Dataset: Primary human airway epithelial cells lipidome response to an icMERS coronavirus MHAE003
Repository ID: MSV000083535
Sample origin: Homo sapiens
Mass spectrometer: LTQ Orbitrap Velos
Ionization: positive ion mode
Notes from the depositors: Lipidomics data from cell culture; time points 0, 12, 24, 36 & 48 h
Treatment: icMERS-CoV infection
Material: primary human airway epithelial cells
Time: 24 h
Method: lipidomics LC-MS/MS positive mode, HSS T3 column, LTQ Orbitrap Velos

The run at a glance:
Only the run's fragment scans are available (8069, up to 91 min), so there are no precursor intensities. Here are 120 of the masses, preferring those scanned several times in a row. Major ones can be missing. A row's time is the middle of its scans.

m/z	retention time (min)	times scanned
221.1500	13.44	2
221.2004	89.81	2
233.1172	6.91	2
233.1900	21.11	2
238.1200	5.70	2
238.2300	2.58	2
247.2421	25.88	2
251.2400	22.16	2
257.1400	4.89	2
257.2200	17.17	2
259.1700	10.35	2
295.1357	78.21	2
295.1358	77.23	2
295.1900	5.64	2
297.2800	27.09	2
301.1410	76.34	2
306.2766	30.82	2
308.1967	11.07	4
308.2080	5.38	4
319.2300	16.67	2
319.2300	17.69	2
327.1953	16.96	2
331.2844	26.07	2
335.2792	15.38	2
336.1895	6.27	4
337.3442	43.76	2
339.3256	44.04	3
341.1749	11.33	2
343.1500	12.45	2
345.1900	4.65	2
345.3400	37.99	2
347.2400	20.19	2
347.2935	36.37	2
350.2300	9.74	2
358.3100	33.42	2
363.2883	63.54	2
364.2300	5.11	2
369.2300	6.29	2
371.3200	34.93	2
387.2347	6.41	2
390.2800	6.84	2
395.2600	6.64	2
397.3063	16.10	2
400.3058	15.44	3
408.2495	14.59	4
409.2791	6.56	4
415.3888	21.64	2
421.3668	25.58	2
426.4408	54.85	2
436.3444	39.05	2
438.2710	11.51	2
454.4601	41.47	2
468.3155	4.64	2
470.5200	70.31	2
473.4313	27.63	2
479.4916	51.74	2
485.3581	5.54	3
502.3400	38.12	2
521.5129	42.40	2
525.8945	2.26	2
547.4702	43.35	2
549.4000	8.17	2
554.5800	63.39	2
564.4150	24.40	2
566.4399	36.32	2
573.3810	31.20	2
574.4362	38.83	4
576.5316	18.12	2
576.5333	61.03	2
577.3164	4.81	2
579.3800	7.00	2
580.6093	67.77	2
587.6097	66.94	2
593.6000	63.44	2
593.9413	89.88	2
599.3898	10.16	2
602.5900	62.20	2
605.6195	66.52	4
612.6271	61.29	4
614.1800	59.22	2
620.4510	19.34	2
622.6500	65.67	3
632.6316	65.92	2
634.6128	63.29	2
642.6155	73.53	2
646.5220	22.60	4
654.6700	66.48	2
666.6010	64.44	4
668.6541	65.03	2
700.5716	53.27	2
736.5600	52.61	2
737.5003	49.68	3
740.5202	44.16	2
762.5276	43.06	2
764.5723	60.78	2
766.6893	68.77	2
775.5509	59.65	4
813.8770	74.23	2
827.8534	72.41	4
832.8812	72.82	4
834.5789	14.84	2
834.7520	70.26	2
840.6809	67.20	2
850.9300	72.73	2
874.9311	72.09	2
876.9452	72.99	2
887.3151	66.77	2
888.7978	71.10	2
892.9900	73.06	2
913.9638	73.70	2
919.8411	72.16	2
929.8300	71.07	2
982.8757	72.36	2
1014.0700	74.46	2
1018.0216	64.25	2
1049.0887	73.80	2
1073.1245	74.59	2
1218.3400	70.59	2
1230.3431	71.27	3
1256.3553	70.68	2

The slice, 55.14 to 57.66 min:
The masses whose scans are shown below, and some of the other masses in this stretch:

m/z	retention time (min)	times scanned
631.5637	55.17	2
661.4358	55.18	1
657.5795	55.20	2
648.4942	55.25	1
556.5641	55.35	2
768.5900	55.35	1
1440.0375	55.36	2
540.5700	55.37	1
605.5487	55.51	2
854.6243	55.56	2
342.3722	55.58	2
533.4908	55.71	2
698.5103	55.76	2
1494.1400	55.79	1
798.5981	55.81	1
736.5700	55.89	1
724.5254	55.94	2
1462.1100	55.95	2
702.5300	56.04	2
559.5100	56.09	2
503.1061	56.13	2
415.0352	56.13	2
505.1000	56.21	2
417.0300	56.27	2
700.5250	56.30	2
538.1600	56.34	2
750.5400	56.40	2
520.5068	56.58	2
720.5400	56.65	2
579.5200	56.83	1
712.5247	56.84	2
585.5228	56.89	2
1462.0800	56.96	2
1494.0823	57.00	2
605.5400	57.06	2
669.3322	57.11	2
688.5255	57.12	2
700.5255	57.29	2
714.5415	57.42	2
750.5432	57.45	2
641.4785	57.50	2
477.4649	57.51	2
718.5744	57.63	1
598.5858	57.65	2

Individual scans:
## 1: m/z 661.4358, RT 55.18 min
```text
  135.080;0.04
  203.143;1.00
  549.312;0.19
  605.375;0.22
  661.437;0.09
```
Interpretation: Best ion formula, uncertain: C42H62O4P+. Estimated probability 0.66.
Candidates for C42H61O4P [M+H]+, with the chance of each: Cc1cc(CCCOp2oc3c(C(C)(C)C)cc(C(C)(C)C)cc3c3cc(C(C)(C)C)cc(C(C)(C)C)c3o2)cc(C(C)(C)C)c1O (43%); not listed (57%)
Annotated peaks: 135.080 C9H11O+; 203.143 C14H19O+; 549.312 C34H46O4P+ loss of C8H16; 605.375 C38H54O4P+ loss of C4H8; 661.437 C42H62O4P+ (precursor)

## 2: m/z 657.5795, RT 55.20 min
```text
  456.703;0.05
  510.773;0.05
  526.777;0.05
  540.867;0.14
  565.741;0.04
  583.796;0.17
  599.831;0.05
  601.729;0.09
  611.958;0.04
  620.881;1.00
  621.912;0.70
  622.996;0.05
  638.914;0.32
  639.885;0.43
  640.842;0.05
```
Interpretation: Best ion formula, uncertain: C43H77O4+. A better scan would help confirm this.

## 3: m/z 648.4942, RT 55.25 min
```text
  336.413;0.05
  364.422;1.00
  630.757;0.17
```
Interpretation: Ion formula C35H71NO7P+; adduct and structure open. A better scan would help confirm this.

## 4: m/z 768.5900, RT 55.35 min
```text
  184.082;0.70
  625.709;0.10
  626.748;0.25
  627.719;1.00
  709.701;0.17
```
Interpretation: Best ion formula, uncertain: C44H83NO7P+. A better scan would help confirm this. Much of the strong signal is not assigned to this ion.

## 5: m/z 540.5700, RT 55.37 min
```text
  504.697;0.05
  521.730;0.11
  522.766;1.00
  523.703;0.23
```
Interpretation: Best ion formula, uncertain: C35H74NO2+.

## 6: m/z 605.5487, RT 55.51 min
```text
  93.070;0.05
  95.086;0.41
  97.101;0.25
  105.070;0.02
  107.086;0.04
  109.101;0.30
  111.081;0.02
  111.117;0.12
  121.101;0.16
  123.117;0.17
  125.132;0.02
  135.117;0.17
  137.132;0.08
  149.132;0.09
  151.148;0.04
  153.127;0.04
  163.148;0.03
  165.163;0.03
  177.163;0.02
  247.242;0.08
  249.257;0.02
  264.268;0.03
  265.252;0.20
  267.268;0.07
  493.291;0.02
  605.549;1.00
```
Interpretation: Likely formula C39H74O5 ([M+H-H2O]+, ion C39H73O4+). Estimated probability 0.95.
Annotated peaks: 93.070 C7H9+; 95.086 C7H11+; 97.101 C7H13+; 105.070 C8H9+; 107.086 C8H11+; 109.101 C8H13+; 111.081 C7H11O+; 111.117 C8H15+; 121.101 C9H13+; 123.117 C9H15+; 125.132 C9H17+; 135.117 C10H15+; 137.132 C10H17+; 149.132 C11H17+; 151.148 C11H19+; 153.127 C10H17O+; 163.148 C12H19+; 165.163 C12H21+; 177.163 C13H21+; 247.242 C18H31+; 249.257 C18H33+; 265.252 C18H33O+; 267.268 C18H35O+; 605.549 C39H73O4+ (precursor)

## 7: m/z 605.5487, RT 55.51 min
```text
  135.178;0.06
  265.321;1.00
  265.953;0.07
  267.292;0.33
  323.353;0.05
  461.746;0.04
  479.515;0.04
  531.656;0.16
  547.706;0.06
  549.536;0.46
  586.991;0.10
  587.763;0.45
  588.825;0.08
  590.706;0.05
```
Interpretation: Ion formula C39H73O4+; adduct and structure open. A better scan would help confirm this.

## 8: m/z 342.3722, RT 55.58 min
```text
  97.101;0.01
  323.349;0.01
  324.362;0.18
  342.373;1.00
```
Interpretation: Ion formula C22H48NO+; adduct and structure open. Estimated probability 0.99.
Annotated peaks: 97.101 C7H13+; 324.362 C22H46N+ loss of H2O; 342.373 C22H48NO+ (precursor)

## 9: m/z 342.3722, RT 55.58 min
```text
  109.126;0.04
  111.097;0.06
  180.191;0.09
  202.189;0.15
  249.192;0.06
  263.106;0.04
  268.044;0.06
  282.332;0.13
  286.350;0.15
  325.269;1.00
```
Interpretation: Ion formula C22H48NO+; adduct and structure open. A better scan would help confirm this. Much of the strong signal is not assigned to this ion.

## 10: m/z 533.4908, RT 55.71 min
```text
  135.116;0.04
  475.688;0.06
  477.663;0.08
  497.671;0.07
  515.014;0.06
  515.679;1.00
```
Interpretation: Ion formula C35H65O3+; adduct and structure open. A better scan would help confirm this. Much of the strong signal is not assigned to this ion.

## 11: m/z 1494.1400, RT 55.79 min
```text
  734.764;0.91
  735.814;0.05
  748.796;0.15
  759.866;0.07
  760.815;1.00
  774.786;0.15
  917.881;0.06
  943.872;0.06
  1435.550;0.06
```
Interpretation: Best ion formula, uncertain: C80H164N2NaO16P2+. Another ion of the same compound would help confirm this. Much of the strong signal is not assigned to this ion.

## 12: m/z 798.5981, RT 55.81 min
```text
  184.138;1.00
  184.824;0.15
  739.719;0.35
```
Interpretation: Best ion formula, uncertain: C45H85NO8P+. A better scan would help confirm this. Estimated probability 0.72.

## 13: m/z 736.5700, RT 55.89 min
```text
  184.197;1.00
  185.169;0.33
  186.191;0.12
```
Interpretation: Best ion formula, uncertain: C43H78NO8+. Much of the strong signal is not assigned to this ion.

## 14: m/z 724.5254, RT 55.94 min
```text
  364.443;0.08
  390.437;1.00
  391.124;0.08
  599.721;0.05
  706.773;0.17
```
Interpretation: Best ion formula, uncertain: C41H75NO7P+. Much of the strong signal is not assigned to this ion.

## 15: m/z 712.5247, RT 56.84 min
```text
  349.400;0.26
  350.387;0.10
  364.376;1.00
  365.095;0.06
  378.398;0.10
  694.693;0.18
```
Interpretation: Ion formula C40H75NO7P+; adduct and structure open. A better scan would help confirm this. Much of the strong signal is not assigned to this ion.

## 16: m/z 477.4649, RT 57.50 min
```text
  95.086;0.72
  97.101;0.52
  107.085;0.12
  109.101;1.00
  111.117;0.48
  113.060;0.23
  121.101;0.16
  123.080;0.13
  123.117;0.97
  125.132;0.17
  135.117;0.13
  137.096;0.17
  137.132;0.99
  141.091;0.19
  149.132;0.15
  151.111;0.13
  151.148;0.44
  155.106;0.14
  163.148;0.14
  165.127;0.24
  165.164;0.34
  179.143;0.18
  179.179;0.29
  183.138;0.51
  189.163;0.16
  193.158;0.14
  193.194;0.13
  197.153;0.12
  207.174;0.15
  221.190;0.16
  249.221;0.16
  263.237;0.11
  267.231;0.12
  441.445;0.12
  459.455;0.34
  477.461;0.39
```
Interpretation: Ion formula C32H61O2+; adduct and structure open. Estimated probability 0.95.
Annotated peaks: 95.086 C7H11+; 97.101 C7H13+; 107.085 C8H11+; 109.101 C8H13+; 111.117 C8H15+; 113.060 C6H9O2+; 121.101 C9H13+; 123.080 C8H11O+; 123.117 C9H15+; 125.132 C9H17+; 135.117 C10H15+; 137.096 C9H13O+; 137.132 C10H17+; 141.091 C8H13O2+; 149.132 C11H17+; 151.111 C10H15O+; 151.148 C11H19+; 155.106 C9H15O2+; 163.148 C12H19+; 165.127 C11H17O+; 165.164 C12H21+; 179.143 C12H19O+; 179.179 C13H23+; 183.138 C11H19O2+; 189.163 C14H21+; 193.158 C13H21O+; 193.194 C14H25+; 197.153 C12H21O2+; 207.174 C14H23O+; 221.190 C15H25O+; 249.221 C17H29O+; 263.237 C18H31O+; 267.231 C17H31O2+; 441.445 C32H57+ loss of 2 H2O; 459.455 C32H59O+ loss of H2O; 477.461 C32H61O2+ (precursor)

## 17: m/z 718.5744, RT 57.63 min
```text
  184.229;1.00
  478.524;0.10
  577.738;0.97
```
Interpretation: Best ion formula, uncertain: C40H81NO7P+. Much of the strong signal is not assigned to this ion.

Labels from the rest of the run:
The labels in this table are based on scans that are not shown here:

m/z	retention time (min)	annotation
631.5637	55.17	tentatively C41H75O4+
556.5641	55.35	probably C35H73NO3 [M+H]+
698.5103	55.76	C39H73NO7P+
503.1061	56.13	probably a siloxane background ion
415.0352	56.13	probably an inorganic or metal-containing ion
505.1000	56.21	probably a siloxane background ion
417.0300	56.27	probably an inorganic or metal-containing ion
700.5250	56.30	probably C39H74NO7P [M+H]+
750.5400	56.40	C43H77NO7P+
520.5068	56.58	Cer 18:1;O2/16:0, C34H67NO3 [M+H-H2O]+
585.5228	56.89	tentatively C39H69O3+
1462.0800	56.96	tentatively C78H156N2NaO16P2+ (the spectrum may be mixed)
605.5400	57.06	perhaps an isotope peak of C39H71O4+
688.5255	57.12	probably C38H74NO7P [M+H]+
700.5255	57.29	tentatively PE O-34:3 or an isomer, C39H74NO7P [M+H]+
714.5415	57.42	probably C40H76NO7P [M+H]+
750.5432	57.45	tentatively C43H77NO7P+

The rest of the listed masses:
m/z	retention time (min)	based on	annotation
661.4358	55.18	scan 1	tentatively C42H62O4P+
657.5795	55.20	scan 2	tentatively C43H77O4+
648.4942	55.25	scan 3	probably C35H71NO7P+
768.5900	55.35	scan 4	tentatively C44H83NO7P+ (the spectrum may be mixed)
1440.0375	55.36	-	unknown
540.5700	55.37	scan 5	tentatively C35H74NO2+
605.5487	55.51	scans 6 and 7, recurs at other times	probably C39H74O5 [M+H-H2O]+ (perhaps background, or a peak's tail)
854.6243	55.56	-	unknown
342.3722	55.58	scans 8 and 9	C22H48NO+
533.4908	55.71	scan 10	probably C35H65O3+ (the spectrum may be mixed)
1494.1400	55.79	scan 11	tentatively C80H164N2NaO16P2+ (the spectrum may be mixed)
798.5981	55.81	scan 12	tentatively C45H85NO8P+
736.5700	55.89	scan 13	tentatively C43H78NO8+ (the spectrum may be mixed)
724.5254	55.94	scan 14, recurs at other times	tentatively C41H75NO7P+ (the spectrum may be mixed) (perhaps background, or a peak's tail)
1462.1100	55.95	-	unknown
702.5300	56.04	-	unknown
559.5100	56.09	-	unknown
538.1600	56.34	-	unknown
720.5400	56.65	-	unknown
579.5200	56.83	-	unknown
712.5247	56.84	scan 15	probably C40H75NO7P+ (the spectrum may be mixed)
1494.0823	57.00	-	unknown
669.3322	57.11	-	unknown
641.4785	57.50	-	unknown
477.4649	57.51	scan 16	C32H61O2+
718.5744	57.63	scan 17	tentatively C40H81NO7P+ (the spectrum may be mixed)
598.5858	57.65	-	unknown